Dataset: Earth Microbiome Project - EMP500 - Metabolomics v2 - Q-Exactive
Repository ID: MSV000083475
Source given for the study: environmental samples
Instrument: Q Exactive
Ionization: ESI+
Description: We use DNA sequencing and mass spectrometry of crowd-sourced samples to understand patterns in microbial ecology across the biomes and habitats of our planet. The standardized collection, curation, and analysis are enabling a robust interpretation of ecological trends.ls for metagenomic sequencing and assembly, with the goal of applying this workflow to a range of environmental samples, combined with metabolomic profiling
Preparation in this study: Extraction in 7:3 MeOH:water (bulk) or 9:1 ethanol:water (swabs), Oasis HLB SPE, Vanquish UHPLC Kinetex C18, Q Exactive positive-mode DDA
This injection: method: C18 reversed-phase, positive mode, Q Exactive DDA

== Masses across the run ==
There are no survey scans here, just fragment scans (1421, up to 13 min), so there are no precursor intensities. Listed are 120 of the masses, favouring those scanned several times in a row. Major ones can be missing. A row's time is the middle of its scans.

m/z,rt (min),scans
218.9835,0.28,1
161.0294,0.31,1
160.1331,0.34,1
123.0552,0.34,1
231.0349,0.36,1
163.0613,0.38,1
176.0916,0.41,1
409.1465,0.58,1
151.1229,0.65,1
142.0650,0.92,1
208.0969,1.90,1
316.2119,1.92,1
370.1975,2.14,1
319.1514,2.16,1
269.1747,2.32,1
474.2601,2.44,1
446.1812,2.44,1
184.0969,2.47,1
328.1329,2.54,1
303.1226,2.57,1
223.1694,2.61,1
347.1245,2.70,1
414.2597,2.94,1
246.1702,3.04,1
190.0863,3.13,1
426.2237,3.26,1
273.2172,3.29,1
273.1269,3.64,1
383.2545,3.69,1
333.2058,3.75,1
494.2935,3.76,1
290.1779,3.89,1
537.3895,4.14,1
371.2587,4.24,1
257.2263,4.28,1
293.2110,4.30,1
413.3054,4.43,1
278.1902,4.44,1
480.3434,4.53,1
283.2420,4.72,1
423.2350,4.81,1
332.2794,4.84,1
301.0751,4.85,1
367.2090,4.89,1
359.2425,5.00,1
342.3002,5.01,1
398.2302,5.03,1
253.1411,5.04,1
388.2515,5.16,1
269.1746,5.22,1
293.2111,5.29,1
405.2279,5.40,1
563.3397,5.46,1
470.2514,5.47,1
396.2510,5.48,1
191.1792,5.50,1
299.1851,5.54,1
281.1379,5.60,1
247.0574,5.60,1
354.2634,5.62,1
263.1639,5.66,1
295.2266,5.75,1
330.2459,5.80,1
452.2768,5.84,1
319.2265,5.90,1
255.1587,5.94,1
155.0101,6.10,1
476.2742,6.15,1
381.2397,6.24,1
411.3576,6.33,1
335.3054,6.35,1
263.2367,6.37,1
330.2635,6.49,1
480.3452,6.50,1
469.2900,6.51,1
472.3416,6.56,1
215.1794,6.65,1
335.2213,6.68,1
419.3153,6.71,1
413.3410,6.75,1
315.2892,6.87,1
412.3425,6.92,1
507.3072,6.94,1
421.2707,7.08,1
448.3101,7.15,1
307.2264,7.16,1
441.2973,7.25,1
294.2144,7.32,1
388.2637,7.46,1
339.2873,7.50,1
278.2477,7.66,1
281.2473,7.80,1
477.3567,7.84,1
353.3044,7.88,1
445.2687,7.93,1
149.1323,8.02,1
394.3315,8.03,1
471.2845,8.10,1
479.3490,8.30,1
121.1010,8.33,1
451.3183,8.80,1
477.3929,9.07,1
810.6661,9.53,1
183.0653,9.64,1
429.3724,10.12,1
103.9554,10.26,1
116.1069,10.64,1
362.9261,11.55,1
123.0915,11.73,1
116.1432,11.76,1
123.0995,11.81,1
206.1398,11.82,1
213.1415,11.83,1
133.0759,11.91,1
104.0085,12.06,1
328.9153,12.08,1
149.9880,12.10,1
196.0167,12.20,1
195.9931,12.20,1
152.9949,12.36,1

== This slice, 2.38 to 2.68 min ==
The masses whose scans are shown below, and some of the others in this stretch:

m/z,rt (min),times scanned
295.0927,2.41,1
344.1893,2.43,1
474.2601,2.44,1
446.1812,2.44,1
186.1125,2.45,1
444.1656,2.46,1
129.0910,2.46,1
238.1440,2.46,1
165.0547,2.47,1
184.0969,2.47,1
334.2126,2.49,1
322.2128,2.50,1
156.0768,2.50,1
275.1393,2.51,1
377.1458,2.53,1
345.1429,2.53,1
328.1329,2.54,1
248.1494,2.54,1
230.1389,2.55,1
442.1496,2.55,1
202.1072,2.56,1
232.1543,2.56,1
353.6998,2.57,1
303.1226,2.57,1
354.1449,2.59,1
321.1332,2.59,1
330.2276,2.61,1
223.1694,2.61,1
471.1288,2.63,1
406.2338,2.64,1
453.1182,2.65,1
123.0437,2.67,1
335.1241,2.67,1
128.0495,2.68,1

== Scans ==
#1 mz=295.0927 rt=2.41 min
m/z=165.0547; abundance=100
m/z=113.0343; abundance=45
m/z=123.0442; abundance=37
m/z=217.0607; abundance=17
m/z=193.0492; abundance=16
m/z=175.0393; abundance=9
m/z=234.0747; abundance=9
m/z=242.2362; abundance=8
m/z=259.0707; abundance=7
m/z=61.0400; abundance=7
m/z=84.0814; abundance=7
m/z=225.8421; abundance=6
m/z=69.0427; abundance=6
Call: Candidate ion formulas, none certain: C13H15N2O6+ 0.78. The first would be C13H14N2O6 as [M+H]+. Under C13H15N2O6+: peaks explained: 259.0707 C13H11N2O4+, 217.0607 C11H9N2O3+, 193.0492 C10H9O4+, 175.0393 C10H7O3+, 165.0547 C9H9O3+, 123.0442 C7H7O2+, 113.0343 C4H5N2O2+, 84.0814 C5H10N+.

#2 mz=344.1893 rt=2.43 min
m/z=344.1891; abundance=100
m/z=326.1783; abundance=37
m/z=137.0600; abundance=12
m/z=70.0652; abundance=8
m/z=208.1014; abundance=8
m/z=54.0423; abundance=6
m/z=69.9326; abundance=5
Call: Losses from the precursor: H2O to 326.1783. Small ions: 137.0600 C8H9O2+, 70.0652 C4H8N+. Candidate ion formulas, none certain: C17H30NO4S+ 0.26.

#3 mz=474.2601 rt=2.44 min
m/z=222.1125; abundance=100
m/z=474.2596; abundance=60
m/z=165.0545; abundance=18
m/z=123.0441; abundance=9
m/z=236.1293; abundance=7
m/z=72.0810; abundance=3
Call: [M+H]+ of C25H35N3O6, probably Di-dihydrocaffeoyl spermidine, O=C(CCc1ccc(O)c(O)c1)NCCCCNCCCNC(=O)CCc1ccc(O)c(O)c1. Estimated probability 0.82. Class: Phenols.
Peak formulas, by exact mass:
- 123.0441: C7H7O2+
- 165.0545: C9H9O3+
- 222.1125: C12H16NO3+
- 474.2596: C25H36N3O6+ precursor
Candidates for C25H35N3O6 [M+H]+, with the chance of each:
- Di-dihydrocaffeoyl spermidine, O=C(CCc1ccc(O)c(O)c1)NCCCCNCCCNC(=O)CCc1ccc(O)c(O)c1 (82%)
- NCCCCN(CCCNC(=O)CCc1ccc(O)c(O)c1)C(=O)CCc1ccc(O)c(O)c1 (6%)
- NCCCNCCCCN(C(=O)CCc1ccc(O)c(O)c1)C(=O)CCc1ccc(O)c(O)c1 (3%)
- NCCCN(CCCCNC(=O)CCc1ccc(O)c(O)c1)C(=O)CCc1ccc(O)c(O)c1 (3%)
- none of these (6%)

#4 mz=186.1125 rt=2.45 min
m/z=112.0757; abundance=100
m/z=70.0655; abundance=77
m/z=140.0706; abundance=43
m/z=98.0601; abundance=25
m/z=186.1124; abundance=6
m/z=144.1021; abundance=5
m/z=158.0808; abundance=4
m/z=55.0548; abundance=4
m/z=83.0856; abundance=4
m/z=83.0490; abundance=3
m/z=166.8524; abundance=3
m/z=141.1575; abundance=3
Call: Ion formula C9H16NO3+; adduct and structure open. Estimated probability 0.99. Class: Carboxylic acids and derivatives.
Peak formulas, by exact mass:
- 70.0655: C4H8N+
- 98.0601: C5H8NO+
- 112.0757: C6H10NO+
- 140.0706: C7H10NO2+
- 144.1021: C7H14NO2+
- 158.0808: C7H12NO3+
- 186.1124: C9H16NO3+ precursor

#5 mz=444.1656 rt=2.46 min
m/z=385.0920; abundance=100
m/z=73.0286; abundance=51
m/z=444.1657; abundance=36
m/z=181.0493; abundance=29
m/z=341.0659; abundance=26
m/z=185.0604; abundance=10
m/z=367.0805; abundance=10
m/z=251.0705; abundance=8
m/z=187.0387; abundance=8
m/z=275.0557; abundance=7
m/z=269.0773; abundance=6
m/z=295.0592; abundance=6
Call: Ion C23H26NO8+, likely [M]+ of C23H26NO8; structure open. Estimated probability 0.82.
Peak formulas, by exact mass:
- 73.0286: C3H5O2+
- 181.0493: C9H9O4+
- 185.0604: C12H9O2+
- 187.0387: C11H7O3+
- 251.0705: C16H11O3+
- 275.0557: C14H11O6+
- 295.0592: C17H11O5+
- 341.0659: C18H13O7+
- 367.0805: C20H15O7+
- 385.0920: C20H17O8+
- 444.1657: C23H26NO8+ precursor
Candidates for C23H26NO8 [M]+, with the chance of each:
- C[N+](C)(C)CCOC(=O)C1C(C(=O)O)=Cc2cc(O)c(O)cc2C1c1ccc(O)c(O)c1 (in silico) (6%)
- C[N+](C)(C)CCOC(=O)C1C(=Cc2ccc(O)c(O)c2)C(=O)OC1c1ccc(O)c(O)c1 (in silico) (5%)
- C[N+](C)(C)CCOC(=O)C1c2c(C=CC(=O)O)ccc(O)c2OC1c1ccc(O)c(O)c1 (in silico) (3%)
- none of these (86%)

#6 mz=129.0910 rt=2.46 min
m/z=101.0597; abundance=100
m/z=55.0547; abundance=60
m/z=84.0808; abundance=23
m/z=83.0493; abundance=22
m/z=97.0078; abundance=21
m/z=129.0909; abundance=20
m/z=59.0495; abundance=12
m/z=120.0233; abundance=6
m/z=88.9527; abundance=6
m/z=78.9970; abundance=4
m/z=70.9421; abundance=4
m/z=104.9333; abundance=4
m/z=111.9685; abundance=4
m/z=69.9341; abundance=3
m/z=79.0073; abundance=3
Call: Losses from the precursor: C2H4 to 101.0597, C2H6O to 83.0493. Small ions: 101.0597 C5H9O2+, 84.0808 C5H10N+, 83.0493 C5H7O+, 59.0495 C3H7O+, 55.0547 C4H7+.

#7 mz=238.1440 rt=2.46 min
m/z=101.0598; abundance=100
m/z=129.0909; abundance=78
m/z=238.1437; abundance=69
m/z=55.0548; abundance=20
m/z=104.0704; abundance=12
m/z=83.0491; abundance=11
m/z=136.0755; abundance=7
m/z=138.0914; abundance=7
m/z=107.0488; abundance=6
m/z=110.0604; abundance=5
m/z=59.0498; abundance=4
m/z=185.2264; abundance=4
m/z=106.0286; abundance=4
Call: Ion formula C13H20NO3+; adduct and structure open. Estimated probability 0.99.
Peak formulas, by exact mass:
- 55.0548: C4H7+
- 83.0491: C5H7O+
- 101.0598: C5H9O2+
- 104.0704: C4H10NO2+
- 107.0488: C7H7O+
- 110.0604: C6H8NO+
- 129.0909: C7H13O2+
- 136.0755: C8H10NO+
- 138.0914: C8H12NO+
- 238.1437: C13H20NO3+ precursor

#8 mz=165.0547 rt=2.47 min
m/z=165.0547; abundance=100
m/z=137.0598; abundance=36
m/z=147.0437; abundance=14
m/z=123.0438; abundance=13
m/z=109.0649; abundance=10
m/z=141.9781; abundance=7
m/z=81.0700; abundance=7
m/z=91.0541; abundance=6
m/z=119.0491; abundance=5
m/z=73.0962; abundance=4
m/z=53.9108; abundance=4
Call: Ion formula C9H9O3+; adduct and structure open. Estimated probability 1.00.
Peak formulas, by exact mass:
- 81.0700: C6H9+
- 91.0541: C7H7+
- 109.0649: C7H9O+
- 119.0491: C8H7O+
- 123.0438: C7H7O2+
- 137.0598: C8H9O2+
- 147.0437: C9H7O2+
- 165.0547: C9H9O3+ precursor

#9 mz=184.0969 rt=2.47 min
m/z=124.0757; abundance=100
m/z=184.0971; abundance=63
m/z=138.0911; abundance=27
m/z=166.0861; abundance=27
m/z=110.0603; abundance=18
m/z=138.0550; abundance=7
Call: Ion C9H14NO3+, likely [M+H]+ of C9H13NO3; structure open. Estimated probability 0.93.
Peak formulas, by exact mass:
- 110.0603: C6H8NO+
- 124.0757: C7H10NO+
- 138.0550: C7H8NO2+
- 138.0911: C8H12NO+
- 166.0861: C9H12NO2+
- 184.0971: C9H14NO3+ precursor

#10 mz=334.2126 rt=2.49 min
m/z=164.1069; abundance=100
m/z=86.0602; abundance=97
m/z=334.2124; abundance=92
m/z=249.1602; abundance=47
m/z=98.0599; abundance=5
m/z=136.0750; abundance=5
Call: Ion C18H28N3O3+, likely [M+H]+ of C18H27N3O3; structure open. Estimated probability 0.82.
Peak formulas, by exact mass:
- 86.0602: C4H8NO+
- 98.0599: C5H8NO+
- 136.0750: C8H10NO+
- 164.1069: C10H14NO+
- 249.1602: C14H21N2O2+
- 334.2124: C18H28N3O3+ precursor

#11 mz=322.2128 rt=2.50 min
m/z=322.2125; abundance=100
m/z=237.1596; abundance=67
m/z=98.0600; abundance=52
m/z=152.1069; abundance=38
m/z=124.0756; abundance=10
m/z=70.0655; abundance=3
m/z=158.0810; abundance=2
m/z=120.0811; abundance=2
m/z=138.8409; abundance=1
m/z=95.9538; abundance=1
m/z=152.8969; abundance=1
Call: Ion C17H28N3O3+, likely [M+H]+ of C17H27N3O3; structure open. Estimated probability 0.72.
Peak formulas, by exact mass:
- 70.0655: C4H8N+
- 98.0600: C5H8NO+
- 124.0756: C7H10NO+
- 152.1069: C9H14NO+
- 237.1596: C13H21N2O2+
- 322.2125: C17H28N3O3+ precursor

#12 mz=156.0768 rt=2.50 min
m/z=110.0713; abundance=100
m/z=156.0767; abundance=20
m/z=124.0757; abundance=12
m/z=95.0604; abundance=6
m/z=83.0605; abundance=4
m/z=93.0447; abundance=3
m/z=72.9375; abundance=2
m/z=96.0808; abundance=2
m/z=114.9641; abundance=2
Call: [M+H]+ of C6H9N3O2; probably histidine, NC(Cc1c[nH]cn1)C(=O)O or a near isomer. Estimated probability 0.76. Class: Carboxylic acids and derivatives.
Peak formulas, by exact mass:
- 95.0604: C5H7N2+
- 110.0713: C5H8N3+
- 156.0767: C6H10N3O2+ precursor
Candidates for C6H9N3O2 [M+H]+, with the chance of each:
- histidine, NC(Cc1c[nH]cn1)C(=O)O (44%)
- none of these (56%)

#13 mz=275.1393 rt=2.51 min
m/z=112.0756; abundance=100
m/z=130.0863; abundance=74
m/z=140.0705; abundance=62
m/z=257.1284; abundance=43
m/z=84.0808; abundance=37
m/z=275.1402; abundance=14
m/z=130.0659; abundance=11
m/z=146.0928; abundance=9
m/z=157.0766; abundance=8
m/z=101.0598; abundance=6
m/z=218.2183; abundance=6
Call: Ion C15H19N2O3+, likely [M+H]+ of C15H18N2O3; structure open. Estimated probability 0.96.
Peak formulas, by exact mass:
- 84.0808: C5H10N+
- 101.0598: C5H9O2+
- 112.0756: C6H10NO+
- 130.0659: C9H8N+
- 130.0863: C6H12NO2+
- 140.0705: C7H10NO2+
- 157.0766: C10H9N2+
- 257.1284: C15H17N2O2+
- 275.1402: C15H19N2O3+ precursor
Candidates for C15H18N2O3 [M+H]+, with the chance of each:
- O=C(O)CCCCNCC(=O)c1c[nH]c2ccccc12 (in silico) (10%)
- none of these (90%)

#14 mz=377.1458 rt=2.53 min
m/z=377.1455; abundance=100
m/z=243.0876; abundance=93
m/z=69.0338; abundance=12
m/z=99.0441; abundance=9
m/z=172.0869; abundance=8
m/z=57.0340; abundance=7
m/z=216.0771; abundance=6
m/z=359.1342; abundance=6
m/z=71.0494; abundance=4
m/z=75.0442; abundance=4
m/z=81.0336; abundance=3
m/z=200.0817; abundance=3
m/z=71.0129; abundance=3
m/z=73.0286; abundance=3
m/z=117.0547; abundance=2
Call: [M+H]+ of Riboflavin (C17H20N4O6); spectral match. Cc1cc2nc3c(=O)[nH]c(=O)nc-3n(CC(O)C(O)C(O)CO)c2cc1C. Belongs to Organoheterocyclic compounds / Pteridines and derivatives.
Peak formulas, by exact mass:
- 57.0340: C3H5O+
- 69.0338: C4H5O+
- 71.0129: C3H3O2+
- 71.0494: C4H7O+
- 73.0286: C3H5O2+
- 75.0442: C3H7O2+
- 81.0336: C5H5O+
- 99.0441: C5H7O2+
- 117.0547: C5H9O3+
- 172.0869: C10H10N3+
- 200.0817: C11H10N3O+
- 216.0771: C11H10N3O2+
- 243.0876: C12H11N4O2+
- 359.1342: C17H19N4O5+
- 377.1455: C17H21N4O6+ precursor

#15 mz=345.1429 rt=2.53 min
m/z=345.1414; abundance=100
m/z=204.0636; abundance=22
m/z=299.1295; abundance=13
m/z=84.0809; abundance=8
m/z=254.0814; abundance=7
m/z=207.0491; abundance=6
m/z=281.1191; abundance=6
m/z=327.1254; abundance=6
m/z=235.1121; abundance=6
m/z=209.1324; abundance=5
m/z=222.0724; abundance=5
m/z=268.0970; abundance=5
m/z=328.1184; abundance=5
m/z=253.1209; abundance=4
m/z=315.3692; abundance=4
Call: Best ion formula, uncertain: C16H22N2NaO5+. Another ion of the same compound would help confirm this.

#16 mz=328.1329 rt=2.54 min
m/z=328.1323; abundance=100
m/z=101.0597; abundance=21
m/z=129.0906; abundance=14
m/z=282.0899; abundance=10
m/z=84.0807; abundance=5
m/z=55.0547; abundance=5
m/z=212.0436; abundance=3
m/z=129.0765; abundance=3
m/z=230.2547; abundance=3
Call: Small ions: 129.0906 C7H13O2+, 101.0597 C5H9O2+, 84.0807 C5H10N+, 55.0547 C4H7+.

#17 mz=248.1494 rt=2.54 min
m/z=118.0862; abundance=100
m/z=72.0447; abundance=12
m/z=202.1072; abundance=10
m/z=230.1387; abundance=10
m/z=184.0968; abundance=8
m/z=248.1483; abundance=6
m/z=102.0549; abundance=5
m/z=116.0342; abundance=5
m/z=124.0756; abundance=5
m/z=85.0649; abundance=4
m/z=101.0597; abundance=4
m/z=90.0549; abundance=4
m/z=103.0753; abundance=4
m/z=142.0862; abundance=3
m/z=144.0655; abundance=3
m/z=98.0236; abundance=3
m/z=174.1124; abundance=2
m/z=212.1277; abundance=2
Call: [M+H]+ of C11H21NO5, probably CCOC(=O)CCNC(=O)C(O)C(C)(C)CO. Estimated probability 0.74. Class: Carboxylic acids and derivatives.
Peak formulas, by exact mass:
- 72.0447: C3H6NO+
- 85.0649: C5H9O+
- 101.0597: C5H9O2+
- 102.0549: C4H8NO2+
- 116.0342: C4H6NO3+
- 118.0862: C5H12NO2+
- 124.0756: C7H10NO+
- 184.0968: C9H14NO3+
- 202.1072: C9H16NO4+
- 230.1387: C11H20NO4+
- 248.1483: C11H22NO5+ precursor
Candidates for C11H21NO5 [M+H]+, with the chance of each:
- CCOC(=O)CCNC(=O)C(O)C(C)(C)CO (74%)
- none of these (26%)

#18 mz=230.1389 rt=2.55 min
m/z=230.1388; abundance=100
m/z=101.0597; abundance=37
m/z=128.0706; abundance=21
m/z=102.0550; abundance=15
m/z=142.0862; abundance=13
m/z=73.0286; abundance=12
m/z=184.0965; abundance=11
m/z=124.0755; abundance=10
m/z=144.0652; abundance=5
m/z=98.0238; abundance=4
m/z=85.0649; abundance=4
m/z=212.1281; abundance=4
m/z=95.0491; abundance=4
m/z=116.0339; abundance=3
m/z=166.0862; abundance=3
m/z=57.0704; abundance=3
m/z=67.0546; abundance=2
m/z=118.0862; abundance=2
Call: Appears at about the same time as scan 17, and together they fit one molecule, C11H21NO5, as [M+H]+ there and [M+H-H2O]+ here. Tentatively CCOC(=O)CCNC(=O)C(O)C(C)(C)CO (C11H21NO5, [M+H-H2O]+). Estimated probability 0.62.
Peak formulas, by exact mass:
- 57.0704: C4H9+
- 67.0546: C5H7+
- 73.0286: C3H5O2+
- 85.0649: C5H9O+
- 95.0491: C6H7O+
- 98.0238: C4H4NO2+
- 101.0597: C5H9O2+
- 102.0550: C4H8NO2+
- 116.0339: C4H6NO3+
- 118.0862: C5H12NO2+
- 124.0755: C7H10NO+
- 128.0706: C6H10NO2+
- 142.0862: C7H12NO2+
- 144.0652: C6H10NO3+
- 166.0862: C9H12NO2+
- 184.0965: C9H14NO3+
- 212.1281: C11H18NO3+
- 230.1388: C11H20NO4+ precursor
Candidates, with the chance of each:
- CCOC(=O)CCNC(=O)C(O)C(C)(C)CO as [M+H-H2O]+ (62%)
- 2,4-dihydroxy-3,3-dimethyl-N-(3-oxopent-4-enyl)butanamide, C=CC(=O)CCNC(=O)C(O)C(C)(C)CO as [M+H]+ (3%)
- none of these (35%)

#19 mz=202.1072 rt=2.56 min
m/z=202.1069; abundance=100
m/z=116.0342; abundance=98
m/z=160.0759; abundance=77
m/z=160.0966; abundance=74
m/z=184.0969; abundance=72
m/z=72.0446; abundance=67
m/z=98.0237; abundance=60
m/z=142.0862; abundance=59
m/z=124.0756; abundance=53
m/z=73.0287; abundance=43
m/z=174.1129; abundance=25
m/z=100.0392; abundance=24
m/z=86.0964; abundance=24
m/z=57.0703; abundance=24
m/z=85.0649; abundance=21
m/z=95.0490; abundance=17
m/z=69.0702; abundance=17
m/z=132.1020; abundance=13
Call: Putatively pantothenic acid (C9H17NO5, [M+H-H2O]+): CC(C)(CO)C(O)C(=O)NCCC(=O)O. (Organooxygen compounds).
Peak formulas, by exact mass:
- 57.0703: C4H9+
- 69.0702: C5H9+
- 72.0446: C3H6NO+
- 73.0287: C3H5O2+
- 85.0649: C5H9O+
- 86.0964: C5H12N+
- 95.0490: C6H7O+
- 98.0237: C4H4NO2+
- 100.0392: C4H6NO2+
- 116.0342: C4H6NO3+
- 124.0756: C7H10NO+
- 132.1020: C6H14NO2+
- 142.0862: C7H12NO2+
- 160.0966: C7H14NO3+
- 174.1129: C8H16NO3+
- 184.0969: C9H14NO3+
- 202.1069: C9H16NO4+ precursor

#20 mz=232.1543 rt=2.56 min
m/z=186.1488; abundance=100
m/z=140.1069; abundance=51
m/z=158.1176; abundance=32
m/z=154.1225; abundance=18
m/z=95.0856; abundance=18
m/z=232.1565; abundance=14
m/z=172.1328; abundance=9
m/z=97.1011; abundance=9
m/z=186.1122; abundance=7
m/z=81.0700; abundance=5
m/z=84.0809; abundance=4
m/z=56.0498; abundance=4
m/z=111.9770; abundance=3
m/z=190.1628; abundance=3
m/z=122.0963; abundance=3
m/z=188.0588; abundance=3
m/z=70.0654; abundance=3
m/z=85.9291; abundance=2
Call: Ion formula C11H22NO4+; adduct and structure open. Estimated probability 1.00. Class: Carboxylic acids and derivatives.
Peak formulas, by exact mass:
- 81.0700: C6H9+
- 95.0856: C7H11+
- 97.1011: C7H13+
- 140.1069: C8H14NO+
- 154.1225: C9H16NO+
- 158.1176: C8H16NO2+
- 172.1328: C9H18NO2+
- 186.1122: C9H16NO3+
- 186.1488: C10H20NO2+
- 232.1565: C11H22NO4+ precursor

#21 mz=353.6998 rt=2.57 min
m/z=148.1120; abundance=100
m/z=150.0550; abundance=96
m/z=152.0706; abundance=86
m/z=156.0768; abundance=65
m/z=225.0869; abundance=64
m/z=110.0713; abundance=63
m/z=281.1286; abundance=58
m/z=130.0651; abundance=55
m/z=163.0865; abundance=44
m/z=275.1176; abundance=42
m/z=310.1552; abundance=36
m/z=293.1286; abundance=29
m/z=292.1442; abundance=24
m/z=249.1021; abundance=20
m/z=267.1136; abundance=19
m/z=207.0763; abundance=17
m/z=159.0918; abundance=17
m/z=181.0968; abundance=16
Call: Small ions: 152.0706 C8H10NO2+, 148.1120 C10H14N+, 130.0651 C9H8N+, 110.0713 C5H8N3+.

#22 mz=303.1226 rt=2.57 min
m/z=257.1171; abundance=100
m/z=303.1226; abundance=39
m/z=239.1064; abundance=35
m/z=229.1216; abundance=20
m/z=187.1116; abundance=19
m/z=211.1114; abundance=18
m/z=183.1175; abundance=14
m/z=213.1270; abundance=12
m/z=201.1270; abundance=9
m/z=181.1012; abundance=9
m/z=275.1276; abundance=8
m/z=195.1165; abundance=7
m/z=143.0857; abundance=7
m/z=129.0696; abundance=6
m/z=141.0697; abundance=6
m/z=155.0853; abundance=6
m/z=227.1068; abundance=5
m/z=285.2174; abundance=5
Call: Ion formula C17H19O5+; adduct and structure open. Estimated probability 1.00.
Peak formulas, by exact mass:
- 129.0696: C10H9+
- 141.0697: C11H9+
- 143.0857: C11H11+
- 155.0853: C12H11+
- 181.1012: C14H13+
- 183.1175: C14H15+
- 187.1116: C13H15O+
- 195.1165: C15H15+
- 201.1270: C14H17O+
- 211.1114: C15H15O+
- 213.1270: C15H17O+
- 227.1068: C15H15O2+
- 229.1216: C15H17O2+
- 239.1064: C16H15O2+
- 257.1171: C16H17O3+
- 275.1276: C16H19O4+
- 303.1226: C17H19O5+ precursor

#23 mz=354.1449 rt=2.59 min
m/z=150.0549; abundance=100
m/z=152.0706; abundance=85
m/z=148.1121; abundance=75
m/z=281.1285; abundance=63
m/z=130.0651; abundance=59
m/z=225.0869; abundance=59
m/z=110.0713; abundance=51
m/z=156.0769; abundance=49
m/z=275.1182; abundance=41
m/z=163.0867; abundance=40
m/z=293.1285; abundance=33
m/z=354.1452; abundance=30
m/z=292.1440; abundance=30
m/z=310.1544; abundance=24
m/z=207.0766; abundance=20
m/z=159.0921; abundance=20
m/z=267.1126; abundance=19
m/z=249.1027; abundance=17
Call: Tentatively Cc1ncc(CO)c(C2NC(C(=O)O)Cc3c2[nH]c2ccccc32)c1O (C19H19N3O4, [M+H]+). Estimated probability 0.54.
Peak formulas, by exact mass:
- 110.0713: C5H8N3+
- 130.0651: C9H8N+
- 148.1121: C10H14N+
- 150.0549: C8H8NO2+
- 152.0706: C8H10NO2+
- 156.0769: C6H10N3O2+
- 159.0921: C10H11N2+
- 163.0867: C9H11N2O+
- 207.0766: C10H11N2O3+
- 225.0869: C10H13N2O4+
- 249.1027: C16H13N2O+
- 267.1126: C16H15N2O2+
- 275.1182: C18H15N2O+
- 281.1285: C17H17N2O2+
- 292.1440: C18H18N3O+
- 293.1285: C18H17N2O2+
- 310.1544: C18H20N3O2+
- 354.1452: C19H20N3O4+ precursor
Candidates for C19H19N3O4 [M+H]+, with the chance of each:
- Cc1ncc(CO)c(C2NC(C(=O)O)Cc3c2[nH]c2ccccc32)c1O (54%)
- none of these (46%)

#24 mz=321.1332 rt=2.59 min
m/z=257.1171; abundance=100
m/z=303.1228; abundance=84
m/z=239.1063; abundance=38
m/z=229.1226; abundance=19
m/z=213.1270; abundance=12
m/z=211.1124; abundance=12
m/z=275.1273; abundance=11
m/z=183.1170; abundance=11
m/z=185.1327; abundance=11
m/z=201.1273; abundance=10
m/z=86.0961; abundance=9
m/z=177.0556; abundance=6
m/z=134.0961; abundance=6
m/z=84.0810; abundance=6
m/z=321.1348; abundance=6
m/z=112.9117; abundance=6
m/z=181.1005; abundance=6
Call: Ion C17H21O6+, likely [M+H]+ of C17H20O6; structure open. Estimated probability 0.96.
Peak formulas, by exact mass:
- 181.1005: C14H13+
- 183.1170: C14H15+
- 185.1327: C14H17+
- 201.1273: C14H17O+
- 211.1124: C15H15O+
- 213.1270: C15H17O+
- 229.1226: C15H17O2+
- 239.1063: C16H15O2+
- 257.1171: C16H17O3+
- 275.1273: C16H19O4+
- 303.1228: C17H19O5+
- 321.1348: C17H21O6+ precursor
Candidates for C17H20O6 [M+H]+, with the chance of each:
- CC12C(=O)OC3CC4=C(O)C(=O)CCC4C4(CCC1(O)OC4)C32 (7%)
- CCC1OC(=O)C2=C1CC1OC(=O)C3(C)C(O)C4OC4C2(C)C13 (4%)
- none of these (89%)

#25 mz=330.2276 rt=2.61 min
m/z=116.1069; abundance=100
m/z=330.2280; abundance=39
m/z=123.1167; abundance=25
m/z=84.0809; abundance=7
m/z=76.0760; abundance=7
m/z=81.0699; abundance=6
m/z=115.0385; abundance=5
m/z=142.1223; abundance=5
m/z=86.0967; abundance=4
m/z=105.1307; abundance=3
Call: Ion C17H32NO5+, likely [M+H]+ of C17H31NO5; structure open. Estimated probability 0.97. Class: Fatty Acyls.
Peak formulas, by exact mass:
- 76.0760: C3H10NO+
- 81.0699: C6H9+
- 84.0809: C5H10N+
- 86.0967: C5H12N+
- 115.0385: C5H7O3+
- 116.1069: C6H14NO+
- 123.1167: C9H15+
- 142.1223: C8H16NO+
- 330.2280: C17H32NO5+ precursor
Candidates for C17H31NO5 [M+H]+, with the chance of each:
- COCCN1C(C)(C)CC(OC(=O)CCCC(=O)O)CC1(C)C (in silico) (9%)
- COCCN1C(C)(C)CC(OC(=O)CCC(=O)OC)CC1(C)C (in silico) (6%)
- none of these (85%)

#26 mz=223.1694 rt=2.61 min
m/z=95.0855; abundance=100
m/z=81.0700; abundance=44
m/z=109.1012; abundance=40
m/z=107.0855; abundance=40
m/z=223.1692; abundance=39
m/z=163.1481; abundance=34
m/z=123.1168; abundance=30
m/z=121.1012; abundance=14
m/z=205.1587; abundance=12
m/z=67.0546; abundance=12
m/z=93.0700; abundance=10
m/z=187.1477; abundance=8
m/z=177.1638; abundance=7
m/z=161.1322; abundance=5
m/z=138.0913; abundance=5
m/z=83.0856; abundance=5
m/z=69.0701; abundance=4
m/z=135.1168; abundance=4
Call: Ion formula C14H23O2+; adduct and structure open. Estimated probability 1.00.
Peak formulas, by exact mass:
- 67.0546: C5H7+
- 81.0700: C6H9+
- 83.0856: C6H11+
- 93.0700: C7H9+
- 95.0855: C7H11+
- 107.0855: C8H11+
- 109.1012: C8H13+
- 121.1012: C9H13+
- 123.1168: C9H15+
- 161.1322: C12H17+
- 163.1481: C12H19+
- 177.1638: C13H21+
- 187.1477: C14H19+
- 205.1587: C14H21O+
- 223.1692: C14H23O2+ precursor

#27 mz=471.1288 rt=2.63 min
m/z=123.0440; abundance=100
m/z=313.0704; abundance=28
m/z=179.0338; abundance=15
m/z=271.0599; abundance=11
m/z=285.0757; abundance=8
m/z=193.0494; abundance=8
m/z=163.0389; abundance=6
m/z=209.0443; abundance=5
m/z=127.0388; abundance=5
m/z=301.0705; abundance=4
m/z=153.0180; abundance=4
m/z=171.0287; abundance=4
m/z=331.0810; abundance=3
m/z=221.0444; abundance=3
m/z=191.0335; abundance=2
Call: Ion C24H23O10+, likely [M+H]+ of C24H22O10; structure open. Estimated probability 0.97.
Peak formulas, by exact mass:
- 123.0440: C7H7O2+
- 127.0388: C6H7O3+
- 153.0180: C7H5O4+
- 163.0389: C9H7O3+
- 179.0338: C9H7O4+
- 193.0494: C10H9O4+
- 209.0443: C10H9O5+
- 271.0599: C15H11O5+
- 285.0757: C16H13O5+
- 301.0705: C16H13O6+
- 313.0704: C17H13O6+

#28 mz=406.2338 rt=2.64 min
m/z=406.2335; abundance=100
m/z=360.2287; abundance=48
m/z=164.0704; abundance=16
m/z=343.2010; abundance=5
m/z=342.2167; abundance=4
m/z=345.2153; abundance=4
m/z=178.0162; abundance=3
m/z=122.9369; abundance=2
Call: Best ion formula, uncertain: C21H32N3O5+. Estimated probability 0.85.
Peak formulas, by exact mass:
- 164.0704: C9H10NO2+
- 342.2167: C20H28N3O2+
- 343.2010: C20H27N2O3+
- 360.2287: C20H30N3O3+
- 406.2335: C21H32N3O5+ precursor

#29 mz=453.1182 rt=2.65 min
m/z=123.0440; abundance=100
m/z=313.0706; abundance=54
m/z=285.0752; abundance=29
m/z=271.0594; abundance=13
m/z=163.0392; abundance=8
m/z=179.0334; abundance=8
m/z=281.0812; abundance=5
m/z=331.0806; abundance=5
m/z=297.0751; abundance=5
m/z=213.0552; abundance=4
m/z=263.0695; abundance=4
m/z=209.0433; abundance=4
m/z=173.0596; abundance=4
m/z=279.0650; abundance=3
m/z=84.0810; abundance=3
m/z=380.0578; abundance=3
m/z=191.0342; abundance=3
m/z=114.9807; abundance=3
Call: Appears at about the same time as scan 27, and together they fit one molecule, C24H22O10, as [M+H]+ there and [M+H-H2O]+ here. That would make the ion C24H21O9+.
Peak formulas, by exact mass:
- 123.0440: C7H7O2+
- 163.0392: C9H7O3+
- 179.0334: C9H7O4+
- 213.0552: C13H9O3+
- 263.0695: C17H11O3+
- 271.0594: C15H11O5+
- 281.0812: C17H13O4+
- 285.0752: C16H13O5+
- 297.0751: C17H13O5+
- 313.0706: C17H13O6+
- 331.0806: C17H15O7+

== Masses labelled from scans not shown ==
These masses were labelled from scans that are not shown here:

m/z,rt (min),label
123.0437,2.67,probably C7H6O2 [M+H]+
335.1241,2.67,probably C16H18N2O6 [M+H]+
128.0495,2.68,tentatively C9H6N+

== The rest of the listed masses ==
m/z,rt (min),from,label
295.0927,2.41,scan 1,not assigned
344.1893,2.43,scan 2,not assigned
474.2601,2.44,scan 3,"likely Di-dihydrocaffeoyl spermidine, C25H35N3O6 [M+H]+"
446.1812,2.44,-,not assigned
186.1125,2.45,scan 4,C9H16NO3+
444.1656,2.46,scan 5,probably C23H26NO8 [M]+
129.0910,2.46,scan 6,not assigned
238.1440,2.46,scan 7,C13H20NO3+
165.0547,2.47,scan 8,C9H9O3+
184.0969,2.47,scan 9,probably C9H13NO3 [M+H]+
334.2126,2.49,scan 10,probably C18H27N3O3 [M+H]+
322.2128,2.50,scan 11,probably C17H27N3O3 [M+H]+
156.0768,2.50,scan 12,"likely histidine or an isomer, C6H9N3O2 [M+H]+"
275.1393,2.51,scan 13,probably C15H18N2O3 [M+H]+
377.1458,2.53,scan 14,"putatively Riboflavin, C17H20N4O6 [M+H]+"
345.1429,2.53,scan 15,tentatively C16H22N2NaO5+
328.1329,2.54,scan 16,not assigned
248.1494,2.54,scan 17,"likely CCOC(=O)CCNC(=O)C(O)C(C)(C)CO, C11H21NO5 [M+H]+"
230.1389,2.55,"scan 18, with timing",probably [M+H-H2O]+ of the molecule that gives 248.1494 (likely CCOC(=O)CCNC(=O)C(O)C(C)(C)CO)
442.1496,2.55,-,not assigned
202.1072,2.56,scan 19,"putatively pantothenic acid, C9H17NO5 [M+H-H2O]+"
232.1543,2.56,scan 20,C11H22NO4+
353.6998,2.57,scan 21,not assigned
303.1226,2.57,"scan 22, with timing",probably [M+H-H2O]+ of the molecule that gives 321.1332 (C17H20O6)
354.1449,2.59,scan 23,"tentatively Cc1ncc(CO)c(C2NC(C(=O)O)Cc3c2[nH]c2ccccc32)c1O, C19H19N3O4 [M+H]+"
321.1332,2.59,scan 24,probably C17H20O6 [M+H]+
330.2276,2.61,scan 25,probably C17H31NO5 [M+H]+
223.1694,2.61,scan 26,C14H23O2+
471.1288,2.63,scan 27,probably C24H22O10 [M+H]+
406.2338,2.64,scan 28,tentatively C21H32N3O5+
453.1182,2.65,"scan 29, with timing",probably [M+H-H2O]+ of the molecule that gives 471.1288 (C24H22O10)

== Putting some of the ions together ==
- At 2.54 min, 2 masses probably come from one molecule, likely CCOC(=O)CCNC(=O)C(O)C(C)(C)CO (C11H21NO5): 248.1494 [M+H]+ and 230.1389 [M+H-H2O]+.
- At 2.59 min, 2 masses probably come from one molecule, C17H20O6: 321.1332 [M+H]+ and 303.1226 [M+H-H2O]+.
- At 2.63 min, 2 masses probably come from one molecule, C24H22O10: 471.1288 [M+H]+ and 453.1182 [M+H-H2O]+.